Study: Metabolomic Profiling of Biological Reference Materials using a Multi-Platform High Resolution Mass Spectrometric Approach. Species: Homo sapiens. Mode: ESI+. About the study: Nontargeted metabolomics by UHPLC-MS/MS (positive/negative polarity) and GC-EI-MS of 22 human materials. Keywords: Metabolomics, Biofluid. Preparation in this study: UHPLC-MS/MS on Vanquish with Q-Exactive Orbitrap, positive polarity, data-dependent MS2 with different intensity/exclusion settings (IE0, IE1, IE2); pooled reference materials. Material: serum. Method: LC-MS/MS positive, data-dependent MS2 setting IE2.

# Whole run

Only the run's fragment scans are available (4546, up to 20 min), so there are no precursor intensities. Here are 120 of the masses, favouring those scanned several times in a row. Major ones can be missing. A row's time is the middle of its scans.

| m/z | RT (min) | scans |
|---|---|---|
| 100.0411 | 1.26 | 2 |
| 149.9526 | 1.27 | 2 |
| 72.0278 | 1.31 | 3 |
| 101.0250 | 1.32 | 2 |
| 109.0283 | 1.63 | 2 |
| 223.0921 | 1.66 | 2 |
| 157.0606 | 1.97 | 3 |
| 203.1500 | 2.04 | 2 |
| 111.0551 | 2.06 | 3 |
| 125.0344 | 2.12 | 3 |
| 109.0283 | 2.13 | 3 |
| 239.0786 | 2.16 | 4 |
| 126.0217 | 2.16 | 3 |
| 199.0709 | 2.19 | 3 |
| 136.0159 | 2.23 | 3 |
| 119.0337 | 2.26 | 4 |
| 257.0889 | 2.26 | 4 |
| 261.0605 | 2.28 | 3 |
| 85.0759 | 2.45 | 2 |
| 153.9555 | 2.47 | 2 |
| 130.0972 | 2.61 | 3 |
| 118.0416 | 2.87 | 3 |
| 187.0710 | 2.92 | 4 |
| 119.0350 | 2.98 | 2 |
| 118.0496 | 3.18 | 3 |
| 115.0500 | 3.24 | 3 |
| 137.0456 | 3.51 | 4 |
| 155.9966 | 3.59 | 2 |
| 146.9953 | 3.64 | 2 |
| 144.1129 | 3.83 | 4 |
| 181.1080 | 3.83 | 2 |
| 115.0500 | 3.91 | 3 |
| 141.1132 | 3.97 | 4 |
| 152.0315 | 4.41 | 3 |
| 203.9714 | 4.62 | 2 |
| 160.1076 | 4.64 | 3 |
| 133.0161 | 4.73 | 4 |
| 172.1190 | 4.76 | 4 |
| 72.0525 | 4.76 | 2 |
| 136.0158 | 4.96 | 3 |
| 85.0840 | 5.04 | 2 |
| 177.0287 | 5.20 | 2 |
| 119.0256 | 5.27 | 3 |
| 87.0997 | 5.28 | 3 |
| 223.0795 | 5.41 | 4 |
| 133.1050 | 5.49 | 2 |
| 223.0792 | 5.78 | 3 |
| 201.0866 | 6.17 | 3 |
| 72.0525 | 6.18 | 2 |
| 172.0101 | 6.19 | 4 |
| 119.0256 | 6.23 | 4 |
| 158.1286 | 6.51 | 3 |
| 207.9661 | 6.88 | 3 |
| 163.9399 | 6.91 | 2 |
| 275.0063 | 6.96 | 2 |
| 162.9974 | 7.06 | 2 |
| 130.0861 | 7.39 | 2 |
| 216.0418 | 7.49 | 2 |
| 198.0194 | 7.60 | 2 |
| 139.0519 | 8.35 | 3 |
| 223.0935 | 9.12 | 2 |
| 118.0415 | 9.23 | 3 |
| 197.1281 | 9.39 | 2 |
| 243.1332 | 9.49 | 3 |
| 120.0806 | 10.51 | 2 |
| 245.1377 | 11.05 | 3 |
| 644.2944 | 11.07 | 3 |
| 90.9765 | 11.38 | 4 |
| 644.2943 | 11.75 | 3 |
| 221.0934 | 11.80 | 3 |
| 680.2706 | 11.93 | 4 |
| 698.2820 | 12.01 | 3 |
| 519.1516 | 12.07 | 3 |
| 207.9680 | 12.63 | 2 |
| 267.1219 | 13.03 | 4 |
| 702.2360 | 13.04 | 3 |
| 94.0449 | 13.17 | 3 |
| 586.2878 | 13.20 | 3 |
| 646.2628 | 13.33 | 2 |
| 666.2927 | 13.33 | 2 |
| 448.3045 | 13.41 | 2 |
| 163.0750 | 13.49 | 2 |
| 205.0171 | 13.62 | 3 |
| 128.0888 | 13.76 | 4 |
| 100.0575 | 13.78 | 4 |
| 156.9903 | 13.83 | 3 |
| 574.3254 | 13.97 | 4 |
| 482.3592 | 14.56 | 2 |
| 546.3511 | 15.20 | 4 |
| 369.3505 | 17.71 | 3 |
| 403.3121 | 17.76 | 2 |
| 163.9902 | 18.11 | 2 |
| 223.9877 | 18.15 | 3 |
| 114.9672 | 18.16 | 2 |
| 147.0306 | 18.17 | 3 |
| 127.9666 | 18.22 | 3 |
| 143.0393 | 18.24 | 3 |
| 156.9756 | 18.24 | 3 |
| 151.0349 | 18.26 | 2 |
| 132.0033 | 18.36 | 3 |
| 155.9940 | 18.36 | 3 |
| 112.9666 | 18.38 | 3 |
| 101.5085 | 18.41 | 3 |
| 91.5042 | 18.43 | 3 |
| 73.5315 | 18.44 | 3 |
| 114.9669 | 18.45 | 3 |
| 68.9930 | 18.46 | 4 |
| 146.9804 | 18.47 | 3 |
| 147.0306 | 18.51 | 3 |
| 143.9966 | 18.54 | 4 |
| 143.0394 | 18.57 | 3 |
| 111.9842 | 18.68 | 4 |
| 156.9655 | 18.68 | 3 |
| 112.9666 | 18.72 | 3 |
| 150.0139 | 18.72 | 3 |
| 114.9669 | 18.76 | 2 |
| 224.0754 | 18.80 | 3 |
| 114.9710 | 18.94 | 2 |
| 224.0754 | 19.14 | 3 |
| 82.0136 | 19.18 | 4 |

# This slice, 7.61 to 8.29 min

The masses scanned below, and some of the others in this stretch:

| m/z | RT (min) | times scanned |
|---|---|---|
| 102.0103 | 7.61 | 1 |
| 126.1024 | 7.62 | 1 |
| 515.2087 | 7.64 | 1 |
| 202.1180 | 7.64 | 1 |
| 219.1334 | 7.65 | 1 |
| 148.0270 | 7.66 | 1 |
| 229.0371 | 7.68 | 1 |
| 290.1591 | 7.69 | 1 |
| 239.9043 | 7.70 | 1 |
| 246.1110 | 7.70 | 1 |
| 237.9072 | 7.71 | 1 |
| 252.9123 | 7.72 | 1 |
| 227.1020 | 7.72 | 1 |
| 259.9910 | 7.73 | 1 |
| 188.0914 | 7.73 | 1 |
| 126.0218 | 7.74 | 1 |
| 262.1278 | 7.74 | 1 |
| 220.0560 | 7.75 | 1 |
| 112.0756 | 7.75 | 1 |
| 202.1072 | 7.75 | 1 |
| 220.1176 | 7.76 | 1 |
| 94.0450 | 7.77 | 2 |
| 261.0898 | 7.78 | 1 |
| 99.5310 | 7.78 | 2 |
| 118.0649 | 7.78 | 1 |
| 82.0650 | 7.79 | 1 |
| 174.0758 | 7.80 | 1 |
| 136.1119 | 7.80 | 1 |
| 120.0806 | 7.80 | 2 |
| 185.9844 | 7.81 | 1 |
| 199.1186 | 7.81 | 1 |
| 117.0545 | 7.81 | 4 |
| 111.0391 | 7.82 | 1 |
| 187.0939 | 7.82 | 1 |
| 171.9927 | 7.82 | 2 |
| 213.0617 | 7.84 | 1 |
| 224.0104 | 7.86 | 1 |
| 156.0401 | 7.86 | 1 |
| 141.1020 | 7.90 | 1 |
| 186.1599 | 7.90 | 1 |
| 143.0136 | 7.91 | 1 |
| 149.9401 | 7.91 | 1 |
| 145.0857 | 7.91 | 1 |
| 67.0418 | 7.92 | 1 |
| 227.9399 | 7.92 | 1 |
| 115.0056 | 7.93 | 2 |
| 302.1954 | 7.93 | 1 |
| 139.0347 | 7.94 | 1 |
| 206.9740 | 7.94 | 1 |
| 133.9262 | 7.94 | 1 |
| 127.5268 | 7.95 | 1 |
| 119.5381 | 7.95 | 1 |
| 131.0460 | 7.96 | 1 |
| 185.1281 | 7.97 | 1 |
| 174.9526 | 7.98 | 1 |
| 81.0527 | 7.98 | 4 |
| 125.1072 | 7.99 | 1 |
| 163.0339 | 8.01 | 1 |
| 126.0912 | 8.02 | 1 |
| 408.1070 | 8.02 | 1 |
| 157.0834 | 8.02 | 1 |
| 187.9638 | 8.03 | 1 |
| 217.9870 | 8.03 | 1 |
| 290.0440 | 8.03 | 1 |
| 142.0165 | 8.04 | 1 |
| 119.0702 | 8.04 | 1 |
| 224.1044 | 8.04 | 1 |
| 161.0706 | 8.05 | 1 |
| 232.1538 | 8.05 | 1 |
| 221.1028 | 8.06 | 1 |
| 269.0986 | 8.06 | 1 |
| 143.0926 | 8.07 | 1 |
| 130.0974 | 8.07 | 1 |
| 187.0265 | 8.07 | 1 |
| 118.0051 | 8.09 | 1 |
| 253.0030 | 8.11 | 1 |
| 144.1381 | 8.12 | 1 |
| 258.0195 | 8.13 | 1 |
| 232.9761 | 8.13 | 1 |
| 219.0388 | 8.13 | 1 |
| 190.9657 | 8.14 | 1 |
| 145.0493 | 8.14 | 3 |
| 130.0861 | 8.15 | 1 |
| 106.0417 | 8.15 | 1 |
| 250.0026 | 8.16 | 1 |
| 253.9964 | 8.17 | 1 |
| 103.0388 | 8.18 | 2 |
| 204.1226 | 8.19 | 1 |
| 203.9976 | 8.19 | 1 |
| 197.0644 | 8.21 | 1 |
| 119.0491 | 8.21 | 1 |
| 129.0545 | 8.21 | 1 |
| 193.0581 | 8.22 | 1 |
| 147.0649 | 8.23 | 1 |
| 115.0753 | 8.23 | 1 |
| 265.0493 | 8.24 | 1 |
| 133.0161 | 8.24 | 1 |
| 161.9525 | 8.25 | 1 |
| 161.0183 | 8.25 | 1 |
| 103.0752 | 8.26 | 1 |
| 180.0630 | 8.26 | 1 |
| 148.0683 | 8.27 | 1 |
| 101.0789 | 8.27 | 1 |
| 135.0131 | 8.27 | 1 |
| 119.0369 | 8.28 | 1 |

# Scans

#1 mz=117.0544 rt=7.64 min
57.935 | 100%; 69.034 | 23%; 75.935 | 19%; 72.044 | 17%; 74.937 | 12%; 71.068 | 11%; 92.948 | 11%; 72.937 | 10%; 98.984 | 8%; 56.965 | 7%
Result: Likely formula C5H8O3 ([M+H]+, ion C5H9O3+). Much of the strong signal is not assigned to this ion.

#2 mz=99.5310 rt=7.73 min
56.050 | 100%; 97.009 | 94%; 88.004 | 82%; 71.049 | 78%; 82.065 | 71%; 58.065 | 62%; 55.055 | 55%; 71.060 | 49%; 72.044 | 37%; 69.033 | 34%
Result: No formula scored well. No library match.

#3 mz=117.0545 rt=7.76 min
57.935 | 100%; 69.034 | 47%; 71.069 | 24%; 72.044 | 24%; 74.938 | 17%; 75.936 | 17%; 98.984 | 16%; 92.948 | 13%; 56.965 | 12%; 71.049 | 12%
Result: Likely formula C5H8O3 ([M+H]+, ion C5H9O3+). Much of the strong signal is not assigned to this ion.

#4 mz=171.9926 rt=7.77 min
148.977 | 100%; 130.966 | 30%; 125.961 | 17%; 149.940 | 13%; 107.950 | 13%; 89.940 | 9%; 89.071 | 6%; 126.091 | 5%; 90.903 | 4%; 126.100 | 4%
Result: Likely inorganic or metal-containing ion.

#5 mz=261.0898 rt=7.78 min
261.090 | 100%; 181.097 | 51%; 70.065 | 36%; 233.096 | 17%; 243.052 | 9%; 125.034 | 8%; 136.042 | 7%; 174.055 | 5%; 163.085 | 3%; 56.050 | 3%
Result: Likely formula C10H16N2O4S ([M+H]+, ion C10H17N2O4S+).
Ranked candidates for C10H16N2O4S [M+H]+:
- CS(=O)(=O)CCC1NC(=O)C2CCCN2C1=O (in silico) (20%)
- other (80%)
Fragment ions:
- 261.090 C10H17N2O4S+ precursor
- 233.096 C9H17N2O3S+ (loss of CO)
- 181.097 C9H13N2O2+ (loss of CH4O2S)
- 174.055 C10H8NO2+
- 163.085 C9H11N2O+
- 136.042 C4H10NO2S+
- 125.034 C5H5N2O2+
- 70.065 C4H8N+
- 56.050 C3H6N+

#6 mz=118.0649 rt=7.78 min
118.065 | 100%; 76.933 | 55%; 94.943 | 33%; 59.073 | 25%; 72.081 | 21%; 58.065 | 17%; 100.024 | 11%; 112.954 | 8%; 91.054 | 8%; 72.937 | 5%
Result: The ion is C8H8N+.

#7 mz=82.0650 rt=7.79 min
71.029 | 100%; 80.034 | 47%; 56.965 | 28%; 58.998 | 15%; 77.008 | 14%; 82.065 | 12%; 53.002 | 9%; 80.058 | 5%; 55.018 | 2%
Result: The ion is C5H8N+. Another ion of the same compound would help confirm this. Much of the strong signal is not assigned to this ion.

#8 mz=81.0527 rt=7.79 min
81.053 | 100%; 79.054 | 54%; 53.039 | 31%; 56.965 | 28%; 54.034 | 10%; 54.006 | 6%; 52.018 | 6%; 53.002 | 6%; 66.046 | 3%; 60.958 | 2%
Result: No formula scored well. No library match.

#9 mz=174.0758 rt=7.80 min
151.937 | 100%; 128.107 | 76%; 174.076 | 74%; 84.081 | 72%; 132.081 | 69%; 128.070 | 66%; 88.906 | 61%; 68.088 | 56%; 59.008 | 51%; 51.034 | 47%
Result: Ion formula probably C7H12NO4+.

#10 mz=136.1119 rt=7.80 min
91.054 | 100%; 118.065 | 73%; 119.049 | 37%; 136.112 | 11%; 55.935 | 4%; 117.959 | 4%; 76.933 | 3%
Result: The ion is C9H14N+.

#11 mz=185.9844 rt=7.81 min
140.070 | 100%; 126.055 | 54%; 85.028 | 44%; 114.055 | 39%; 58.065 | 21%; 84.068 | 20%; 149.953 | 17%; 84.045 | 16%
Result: No formula scored well. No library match.

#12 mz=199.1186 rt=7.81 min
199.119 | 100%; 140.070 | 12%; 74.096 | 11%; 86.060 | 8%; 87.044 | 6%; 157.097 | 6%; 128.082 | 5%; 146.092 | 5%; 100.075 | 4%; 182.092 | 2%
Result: Likely formula C8H14N4O2 ([M+H]+, ion C8H15N4O2+).
Fragment ions:
- 199.119 C8H15N4O2+ precursor
- 182.092 C8H12N3O2+ (loss of NH3)
- 157.097 C7H13N2O2+ (loss of CH2N2)
- 146.092 C5H12N3O2+ (loss of C3H3N)
- 140.070 C7H10NO2+ (loss of CH5N3)
- 128.082 C5H10N3O+ (loss of C3H5NO)
- 100.075 C5H10NO+ (loss of C3H5N3O)
- 87.044 C4H7O2+
- 86.060 C4H8NO+
- 74.096 C4H12N+

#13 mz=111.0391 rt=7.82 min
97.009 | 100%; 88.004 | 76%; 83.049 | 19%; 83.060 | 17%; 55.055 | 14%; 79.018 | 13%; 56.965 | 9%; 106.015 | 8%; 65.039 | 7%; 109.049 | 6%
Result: No formula scored well. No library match.

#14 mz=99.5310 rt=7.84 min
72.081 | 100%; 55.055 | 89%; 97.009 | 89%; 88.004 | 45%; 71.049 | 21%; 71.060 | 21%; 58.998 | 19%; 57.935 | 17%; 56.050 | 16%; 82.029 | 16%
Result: No formula scored well. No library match.

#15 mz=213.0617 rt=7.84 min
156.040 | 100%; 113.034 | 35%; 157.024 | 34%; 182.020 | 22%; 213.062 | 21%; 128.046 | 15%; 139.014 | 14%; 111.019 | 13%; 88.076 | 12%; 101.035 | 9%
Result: Likely formula C7H8N4O4 ([M+H]+, ion C7H9N4O4+).
Fragment ions:
- 213.062 C7H9N4O4+ precursor
- 182.020 C6H4N3O4+ (loss of CH5N)
- 157.024 C5H5N2O4+ (loss of C2H4N2)
- 156.040 C5H6N3O3+ (loss of C2H3NO)
- 139.014 C5H3N2O3+ (loss of C2H6N2O)
- 128.046 C4H6N3O2+ (loss of C3H3NO2)
- 113.034 C4H5N2O2+
- 111.019 C4H3N2O2+
- 101.035 C3H5N2O2+

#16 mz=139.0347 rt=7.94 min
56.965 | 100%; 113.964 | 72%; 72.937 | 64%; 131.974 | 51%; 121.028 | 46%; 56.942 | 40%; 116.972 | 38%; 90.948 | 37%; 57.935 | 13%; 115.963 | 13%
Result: No formula scored well. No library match.

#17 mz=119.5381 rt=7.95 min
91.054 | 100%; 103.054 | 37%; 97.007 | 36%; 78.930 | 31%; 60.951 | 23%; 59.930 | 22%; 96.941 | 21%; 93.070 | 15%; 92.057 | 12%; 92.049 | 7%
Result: No formula scored well. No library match.

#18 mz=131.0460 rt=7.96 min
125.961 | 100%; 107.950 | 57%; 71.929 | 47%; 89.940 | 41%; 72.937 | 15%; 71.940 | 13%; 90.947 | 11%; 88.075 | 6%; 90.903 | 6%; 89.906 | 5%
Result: Likely inorganic or metal-containing ion.

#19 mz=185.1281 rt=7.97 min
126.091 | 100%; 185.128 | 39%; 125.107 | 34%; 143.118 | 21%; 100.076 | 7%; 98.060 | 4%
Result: The ion is C9H17N2O2+.
Fragment ions:
- 185.128 C9H17N2O2+ precursor
- 143.118 C7H15N2O+ (loss of C2H2O)
- 126.091 C7H12NO+ (loss of C2H5NO)
- 125.107 C7H13N2+ (loss of C2H4O2)
- 100.076 C5H10NO+ (loss of C4H7NO)

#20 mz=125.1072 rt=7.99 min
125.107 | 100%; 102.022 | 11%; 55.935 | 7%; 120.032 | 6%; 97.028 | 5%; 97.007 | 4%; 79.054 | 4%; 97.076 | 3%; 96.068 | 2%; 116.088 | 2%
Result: Ion formula probably C7H13N2+. Another ion of the same compound would help confirm this.

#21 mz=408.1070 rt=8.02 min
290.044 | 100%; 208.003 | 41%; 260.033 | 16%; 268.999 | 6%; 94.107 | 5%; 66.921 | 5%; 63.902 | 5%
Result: Tentative formulas, best first: C22H18NO7+, score 0.75. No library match.

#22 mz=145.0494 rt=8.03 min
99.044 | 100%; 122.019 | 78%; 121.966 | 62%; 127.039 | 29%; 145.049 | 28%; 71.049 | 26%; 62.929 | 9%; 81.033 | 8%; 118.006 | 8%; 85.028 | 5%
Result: The ion is C6H9O4+.
Fragment ions:
- 145.049 C6H9O4+ precursor
- 127.039 C6H7O3+ (loss of H2O)
- 99.044 C5H7O2+ (loss of CH2O2)
- 85.028 C4H5O2+ (loss of C2H4O2)
- 81.033 C5H5O+ (loss of CH2O2 + H2O)
- 71.049 C4H7O+ (loss of C2H2O3)

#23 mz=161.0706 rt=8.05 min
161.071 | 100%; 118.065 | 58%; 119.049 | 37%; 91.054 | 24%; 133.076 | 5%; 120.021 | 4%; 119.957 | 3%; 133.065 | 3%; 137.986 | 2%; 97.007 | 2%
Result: Likely formula C9H8N2O ([M+H]+, ion C9H9N2O+).
Fragment ions:
- 161.071 C9H9N2O+ precursor
- 133.076 C8H9N2+ (loss of CO)
- 119.049 C8H7O+ (loss of CH2N2)
- 118.065 C8H8N+ (loss of HNCO)
- 91.054 C7H7+ (loss of C2H2N2O)

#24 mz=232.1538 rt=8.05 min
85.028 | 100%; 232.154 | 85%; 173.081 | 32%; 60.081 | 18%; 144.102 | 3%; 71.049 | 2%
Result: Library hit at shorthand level: CAR 4:0 | C11H22NO4 | [M]+.
Fragment ions:
- 232.154 C11H22NO4+ precursor
- 173.081 C8H13O4+ (loss of C3H9N)
- 144.102 C7H14NO2+ (loss of C4H8O2)
- 85.028 C4H5O2+
- 71.049 C4H7O+
- 60.081 C3H10N+

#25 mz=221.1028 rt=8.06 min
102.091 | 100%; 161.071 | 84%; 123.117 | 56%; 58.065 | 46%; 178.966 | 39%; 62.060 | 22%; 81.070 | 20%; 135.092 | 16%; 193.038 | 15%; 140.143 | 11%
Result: The ion is C10H13N4O2+. A better scan would help confirm this.

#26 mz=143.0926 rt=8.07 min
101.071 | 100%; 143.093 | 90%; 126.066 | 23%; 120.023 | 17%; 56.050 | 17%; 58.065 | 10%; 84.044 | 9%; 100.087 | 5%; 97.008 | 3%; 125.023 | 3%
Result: Ion formula probably C5H11N4O+.
Fragment ions:
- 143.093 C5H11N4O+ precursor
- 126.066 C5H8N3O+ (loss of NH3)
- 101.071 C4H9N2O+ (loss of CH2N2)
- 100.087 C4H10N3+ (loss of HNCO)
- 84.044 C4H6NO+ (loss of CH5N3)
- 58.065 C3H8N+ (loss of C2H3N3O)
- 56.050 C3H6N+ (loss of C2H5N3O)

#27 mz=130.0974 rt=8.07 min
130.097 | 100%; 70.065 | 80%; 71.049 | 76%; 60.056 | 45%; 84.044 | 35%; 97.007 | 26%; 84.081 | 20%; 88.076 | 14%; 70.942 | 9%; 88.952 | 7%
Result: The ion is C5H12N3O+.
Ranked candidates for C5H11N3O [M+H]+:
- 4-guanidinobutanal, N=C(N)NCCCC=O (24%)
- 2-hydroxypyrrolidine-1-carboximidamide, N=C(N)N1CCCC1O (4%)
- other (72%)
Fragment ions:
- 130.097 C5H12N3O+ precursor
- 88.076 C4H10NO+ (loss of CH2N2)
- 84.044 C4H6NO+ (loss of CH6N2)
- 71.049 C4H7O+ (loss of CH5N3)
- 70.065 C4H8N+ (loss of CH4N2O)

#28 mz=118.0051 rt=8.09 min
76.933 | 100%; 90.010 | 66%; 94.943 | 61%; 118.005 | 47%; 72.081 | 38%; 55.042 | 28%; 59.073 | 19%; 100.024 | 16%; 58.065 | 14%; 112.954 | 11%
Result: Losses from the precursor: CO to 90.010. No formula scored well. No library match.

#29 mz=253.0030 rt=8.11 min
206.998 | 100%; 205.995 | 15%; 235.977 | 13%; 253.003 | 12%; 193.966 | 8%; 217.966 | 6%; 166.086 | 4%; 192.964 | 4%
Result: Losses from the precursor: NH3 to 235.977, CH2O2 to 206.998. Tentative formulas, best first: C6H10N2O5PS+, score 0.19. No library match.

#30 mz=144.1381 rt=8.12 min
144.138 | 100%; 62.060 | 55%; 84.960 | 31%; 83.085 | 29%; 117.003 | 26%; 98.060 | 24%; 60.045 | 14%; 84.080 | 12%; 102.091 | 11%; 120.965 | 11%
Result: [M+H]+ of C8H17NO; best candidate, uncertain: 2-(cyclohexylamino)ethanol, OCCNC1CCCCC1.
Ranked candidates for C8H17NO [M+H]+:
- 2-(cyclohexylamino)ethanol, OCCNC1CCCCC1 (51%)
- other (49%)
Fragment ions:
- 144.138 C8H18NO+ precursor
- 102.091 C5H12NO+ (loss of C3H6)
- 84.080 C5H10N+ (loss of C3H8O)
- 83.085 C6H11+ (loss of C2H7NO)
- 62.060 C2H8NO+ (loss of C6H10)
- 60.045 C2H6NO+ (loss of C6H12)

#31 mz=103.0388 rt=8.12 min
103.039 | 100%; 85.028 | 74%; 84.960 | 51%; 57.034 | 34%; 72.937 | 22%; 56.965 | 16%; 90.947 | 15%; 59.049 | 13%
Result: Likely formula C4H6O3 ([M+H]+, ion C4H7O3+).
Ranked candidates for C4H6O3 [M+H]+:
- Acetoacetic acid, CC(=O)CC(=O)O (9%)
- O=C1CC(O)CO1 (6%)
- 3,4-dihydroxybut-3-en-2-one, CC(=O)C(O)=CO (5%)
- other (80%)
Fragment ions:
- 103.039 C4H7O3+ precursor
- 85.028 C4H5O2+ (loss of H2O)
- 59.049 C3H7O+ (loss of CO2)
- 57.034 C3H5O+ (loss of CH2O2)

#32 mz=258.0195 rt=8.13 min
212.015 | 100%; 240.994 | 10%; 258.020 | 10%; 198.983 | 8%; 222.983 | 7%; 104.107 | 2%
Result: Losses from the precursor: NH3 to 240.994, CH2O2 to 212.015. No formula scored well. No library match.

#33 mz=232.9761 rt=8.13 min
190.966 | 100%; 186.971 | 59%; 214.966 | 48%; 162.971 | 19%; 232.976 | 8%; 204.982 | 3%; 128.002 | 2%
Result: Likely formula C9H6Cl2O3 ([M+H]+, ion C9H7Cl2O3+).
Ranked candidates for C9H6Cl2O3 [M+H]+:
- (2,4-dichlorophenyl) 2-oxopropanoate, CC(=O)C(=O)Oc1ccc(Cl)cc1Cl (21%)
- (2,4-dichloro-6-formylphenyl) acetate, CC(=O)Oc1c(Cl)cc(Cl)cc1C=O (4%)
- other (75%)
Fragment ions:
- 232.976 C9H7Cl2O3+ precursor
- 214.966 C9H5Cl2O2+ (loss of H2O)
- 190.966 C7H5Cl2O2+ (loss of C2H2O)
- 186.971 C8H5Cl2O+ (loss of CH2O2)
- 162.971 C6H5Cl2O+ (loss of C3H2O2)

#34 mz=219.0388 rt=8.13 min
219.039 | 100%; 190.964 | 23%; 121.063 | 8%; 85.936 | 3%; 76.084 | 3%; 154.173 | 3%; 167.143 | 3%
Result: Losses from the precursor: H3PO4 to 121.063. No formula scored well. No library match.

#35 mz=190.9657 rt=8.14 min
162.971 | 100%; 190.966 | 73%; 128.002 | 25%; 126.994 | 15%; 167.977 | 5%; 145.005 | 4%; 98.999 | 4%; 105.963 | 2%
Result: The ion is C7H5Cl2O2+.
Fragment ions:
- 190.966 C7H5Cl2O2+ precursor
- 162.971 C6H5Cl2O+ (loss of CO)
- 128.002 C6H5ClO+•
- 126.994 C6H4ClO+ (loss of CHClO)

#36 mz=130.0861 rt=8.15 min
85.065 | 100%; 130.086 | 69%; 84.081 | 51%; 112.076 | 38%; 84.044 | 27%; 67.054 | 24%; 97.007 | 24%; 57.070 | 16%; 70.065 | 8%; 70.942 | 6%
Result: Likely formula C6H11NO2 ([M+H]+, ion C6H12NO2+).
Fragment ions:
- 130.086 C6H12NO2+ precursor
- 112.076 C6H10NO+ (loss of H2O)
- 85.065 C5H9O+ (loss of CH3NO)
- 84.081 C5H10N+ (loss of CH2O2)
- 84.044 C4H6NO+ (loss of C2H6O)
- 70.065 C4H8N+ (loss of C2H4O2)
- 67.054 C5H7+ (loss of CH5NO2)
- 57.070 C4H9+ (loss of C2H3NO2)

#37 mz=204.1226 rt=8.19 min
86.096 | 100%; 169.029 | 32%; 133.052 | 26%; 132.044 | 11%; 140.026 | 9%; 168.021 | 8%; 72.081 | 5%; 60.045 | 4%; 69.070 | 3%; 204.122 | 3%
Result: The ion is C9H18NO4+. Class: Carboxylic acids and derivatives.
Fragment ions:
- 204.122 C9H18NO4+ precursor
- 86.096 C5H12N+
- 72.081 C4H10N+
- 60.045 C2H6NO+

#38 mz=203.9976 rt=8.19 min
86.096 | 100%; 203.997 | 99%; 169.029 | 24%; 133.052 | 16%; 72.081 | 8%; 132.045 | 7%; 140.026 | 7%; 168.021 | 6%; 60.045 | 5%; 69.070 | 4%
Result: The ion is C8H8Cl2NO+. A better scan would help confirm this.

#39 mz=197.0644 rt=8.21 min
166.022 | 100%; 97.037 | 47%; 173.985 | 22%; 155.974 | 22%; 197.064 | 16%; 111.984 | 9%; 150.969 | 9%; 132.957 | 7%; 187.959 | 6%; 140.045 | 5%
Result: Losses from the precursor: CH5N to 166.022. Small ions: 140.045 C5H6N3O2+. No formula scored well. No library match.

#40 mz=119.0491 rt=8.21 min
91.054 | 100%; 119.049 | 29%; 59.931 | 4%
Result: The ion is C8H7O+. A better scan would help confirm this.
Fragment ions:
- 119.049 C8H7O+ precursor
- 91.054 C7H7+ (loss of CO)

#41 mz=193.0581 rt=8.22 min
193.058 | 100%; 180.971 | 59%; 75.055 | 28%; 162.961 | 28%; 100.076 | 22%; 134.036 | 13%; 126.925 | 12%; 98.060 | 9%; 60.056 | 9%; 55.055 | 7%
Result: Small ions: 100.076 C5H10NO+, 98.060 C5H8NO+, 75.055 C2H7N2O+, 55.055 C4H7+. No formula scored well. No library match.

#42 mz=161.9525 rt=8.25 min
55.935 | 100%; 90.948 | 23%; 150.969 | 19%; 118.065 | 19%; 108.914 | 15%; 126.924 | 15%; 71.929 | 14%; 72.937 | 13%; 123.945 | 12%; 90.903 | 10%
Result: Likely inorganic or metal-containing ion.

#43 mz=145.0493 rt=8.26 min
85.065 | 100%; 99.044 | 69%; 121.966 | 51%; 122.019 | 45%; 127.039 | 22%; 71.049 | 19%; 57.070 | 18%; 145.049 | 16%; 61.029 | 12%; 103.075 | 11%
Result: The ion is C6H9O4+.
Fragment ions:
- 145.049 C6H9O4+ precursor
- 127.039 C6H7O3+ (loss of H2O)
- 99.044 C5H7O2+ (loss of CH2O2)
- 71.049 C4H7O+ (loss of C2H2O3)
- 61.029 C2H5O2+ (loss of C4H4O2)
- 57.070 C4H9+ (loss of C2O4)

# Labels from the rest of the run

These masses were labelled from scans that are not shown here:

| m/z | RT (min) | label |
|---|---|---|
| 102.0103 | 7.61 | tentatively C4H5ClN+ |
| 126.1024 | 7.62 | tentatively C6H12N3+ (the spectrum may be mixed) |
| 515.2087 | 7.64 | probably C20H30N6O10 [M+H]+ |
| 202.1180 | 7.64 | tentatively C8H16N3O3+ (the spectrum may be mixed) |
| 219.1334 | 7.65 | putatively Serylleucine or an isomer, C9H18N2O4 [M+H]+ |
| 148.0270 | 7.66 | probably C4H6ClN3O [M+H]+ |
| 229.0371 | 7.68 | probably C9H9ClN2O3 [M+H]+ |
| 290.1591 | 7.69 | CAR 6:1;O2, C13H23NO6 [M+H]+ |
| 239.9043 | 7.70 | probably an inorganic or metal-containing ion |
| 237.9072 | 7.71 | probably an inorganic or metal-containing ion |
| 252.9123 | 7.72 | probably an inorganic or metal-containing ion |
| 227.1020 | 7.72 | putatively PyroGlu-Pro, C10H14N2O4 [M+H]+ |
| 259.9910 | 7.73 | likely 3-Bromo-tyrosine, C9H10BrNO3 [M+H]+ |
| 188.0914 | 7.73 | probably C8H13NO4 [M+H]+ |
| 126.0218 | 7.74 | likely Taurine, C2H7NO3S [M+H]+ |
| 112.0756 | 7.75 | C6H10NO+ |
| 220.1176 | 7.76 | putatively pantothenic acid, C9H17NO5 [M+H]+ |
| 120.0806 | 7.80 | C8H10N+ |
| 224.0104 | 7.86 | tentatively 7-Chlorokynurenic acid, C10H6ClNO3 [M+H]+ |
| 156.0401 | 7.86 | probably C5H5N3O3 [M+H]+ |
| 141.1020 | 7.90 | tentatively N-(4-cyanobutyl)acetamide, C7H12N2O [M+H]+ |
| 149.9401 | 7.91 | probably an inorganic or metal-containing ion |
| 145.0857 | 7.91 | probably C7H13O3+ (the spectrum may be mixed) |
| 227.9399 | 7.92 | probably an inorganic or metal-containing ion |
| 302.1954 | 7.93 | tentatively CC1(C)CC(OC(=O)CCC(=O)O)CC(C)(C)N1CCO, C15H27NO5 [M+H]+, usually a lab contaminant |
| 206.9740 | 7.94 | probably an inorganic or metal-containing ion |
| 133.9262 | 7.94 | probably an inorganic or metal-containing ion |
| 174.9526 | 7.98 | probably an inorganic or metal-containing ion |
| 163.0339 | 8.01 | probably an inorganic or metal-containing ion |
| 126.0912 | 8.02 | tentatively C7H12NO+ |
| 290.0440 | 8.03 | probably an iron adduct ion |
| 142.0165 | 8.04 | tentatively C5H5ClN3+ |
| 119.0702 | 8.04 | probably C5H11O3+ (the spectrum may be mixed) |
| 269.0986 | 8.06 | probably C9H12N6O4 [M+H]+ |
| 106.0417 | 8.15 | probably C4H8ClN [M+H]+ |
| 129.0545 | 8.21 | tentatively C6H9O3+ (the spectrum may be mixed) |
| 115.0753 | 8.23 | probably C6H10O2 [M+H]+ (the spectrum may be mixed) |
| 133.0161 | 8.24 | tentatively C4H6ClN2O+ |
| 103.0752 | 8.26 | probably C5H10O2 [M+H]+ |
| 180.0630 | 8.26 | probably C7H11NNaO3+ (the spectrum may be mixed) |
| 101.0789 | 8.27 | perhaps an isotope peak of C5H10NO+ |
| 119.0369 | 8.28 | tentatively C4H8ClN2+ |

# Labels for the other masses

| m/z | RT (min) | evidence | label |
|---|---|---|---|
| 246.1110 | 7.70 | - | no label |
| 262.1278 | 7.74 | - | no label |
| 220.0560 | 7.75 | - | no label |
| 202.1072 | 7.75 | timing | probably [M+H-H2O]+ of the molecule that gives 220.1176 (putatively pantothenic acid) |
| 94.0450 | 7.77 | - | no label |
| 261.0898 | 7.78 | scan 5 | probably C10H16N2O4S [M+H]+ |
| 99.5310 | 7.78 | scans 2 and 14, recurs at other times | no label (perhaps background, or a peak's tail) |
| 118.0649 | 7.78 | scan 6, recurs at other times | probably C8H8N+ (perhaps background, or a peak's tail) |
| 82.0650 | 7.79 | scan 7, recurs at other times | probably C5H8N+ (the spectrum may be mixed) (perhaps background, or a peak's tail) |
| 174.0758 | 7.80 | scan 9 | tentatively C7H12NO4+ |
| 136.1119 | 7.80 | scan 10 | probably C9H14N+ |
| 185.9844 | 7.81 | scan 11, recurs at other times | no label (perhaps background, or a peak's tail) |
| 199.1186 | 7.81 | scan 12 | probably C8H14N4O2 [M+H]+ |
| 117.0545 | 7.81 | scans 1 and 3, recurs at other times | probably C5H8O3 [M+H]+ (the spectrum may be mixed) (perhaps background, or a peak's tail) |
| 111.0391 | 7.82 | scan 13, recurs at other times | no label (perhaps background, or a peak's tail) |
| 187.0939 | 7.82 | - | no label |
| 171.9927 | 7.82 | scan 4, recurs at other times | probably an inorganic or metal-containing ion (perhaps background, or a peak's tail) |
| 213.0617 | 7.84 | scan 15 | probably C7H8N4O4 [M+H]+ |
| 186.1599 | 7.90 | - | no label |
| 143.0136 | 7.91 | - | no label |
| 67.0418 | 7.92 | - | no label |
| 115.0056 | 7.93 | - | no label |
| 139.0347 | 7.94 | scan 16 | no label |
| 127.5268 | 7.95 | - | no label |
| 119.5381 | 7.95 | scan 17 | no label |
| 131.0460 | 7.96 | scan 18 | probably an inorganic or metal-containing ion |
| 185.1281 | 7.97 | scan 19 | C9H17N2O2+ |
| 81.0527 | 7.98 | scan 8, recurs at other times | no label (perhaps background, or a peak's tail) |
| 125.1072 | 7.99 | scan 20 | tentatively C7H13N2+ |
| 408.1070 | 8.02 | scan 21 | no label |
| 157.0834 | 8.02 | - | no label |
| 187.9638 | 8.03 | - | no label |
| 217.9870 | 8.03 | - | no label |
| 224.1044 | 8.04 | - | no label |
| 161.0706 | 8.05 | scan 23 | probably C9H8N2O [M+H]+ |
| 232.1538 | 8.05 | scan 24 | putatively CAR 4:0, C11H22NO4 [M]+ |
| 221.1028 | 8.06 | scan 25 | probably C10H13N4O2+ |
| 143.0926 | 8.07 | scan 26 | tentatively C5H11N4O+ |
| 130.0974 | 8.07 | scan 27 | C5H12N3O+ |
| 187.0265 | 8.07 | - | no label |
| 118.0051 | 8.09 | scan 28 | no label |
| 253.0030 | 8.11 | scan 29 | no label |
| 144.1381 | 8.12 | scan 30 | tentatively 2-(cyclohexylamino)ethanol, C8H17NO [M+H]+, usually a lab contaminant |
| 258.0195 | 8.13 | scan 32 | no label |
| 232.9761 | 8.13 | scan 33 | probably C9H6Cl2O3 [M+H]+ |
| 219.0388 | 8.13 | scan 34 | no label |
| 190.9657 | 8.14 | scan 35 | C7H5Cl2O2+ |
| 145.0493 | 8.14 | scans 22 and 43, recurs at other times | C6H9O4+ (perhaps background, or a peak's tail) |
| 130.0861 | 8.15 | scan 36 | probably C6H11NO2 [M+H]+ |
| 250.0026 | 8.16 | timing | probably [M+NH4]+ of the molecule that gives 232.9761 (C9H6Cl2O3) |
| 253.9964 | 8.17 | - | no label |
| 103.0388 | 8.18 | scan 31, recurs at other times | probably C4H6O3 [M+H]+ (perhaps background, or a peak's tail) |
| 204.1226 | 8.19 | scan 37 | C9H18NO4+ |
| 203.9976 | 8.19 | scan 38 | probably C8H8Cl2NO+ |
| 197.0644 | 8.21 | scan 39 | no label |
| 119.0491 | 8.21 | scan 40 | probably C8H7O+ |
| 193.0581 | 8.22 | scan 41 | no label |
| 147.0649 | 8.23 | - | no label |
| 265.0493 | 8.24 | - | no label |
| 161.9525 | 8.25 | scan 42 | probably an inorganic or metal-containing ion |
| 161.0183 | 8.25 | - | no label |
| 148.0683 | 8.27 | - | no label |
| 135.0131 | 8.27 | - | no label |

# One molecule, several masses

- At 7.76 min, 2 masses probably come from one molecule, putatively pantothenic acid (C9H17NO5): 220.1176 [M+H]+ and 202.1072 [M+H-H2O]+.
- At 8.13 min, 2 masses probably come from one molecule, C9H6Cl2O3: 232.9761 [M+H]+ and 250.0026 [M+NH4]+.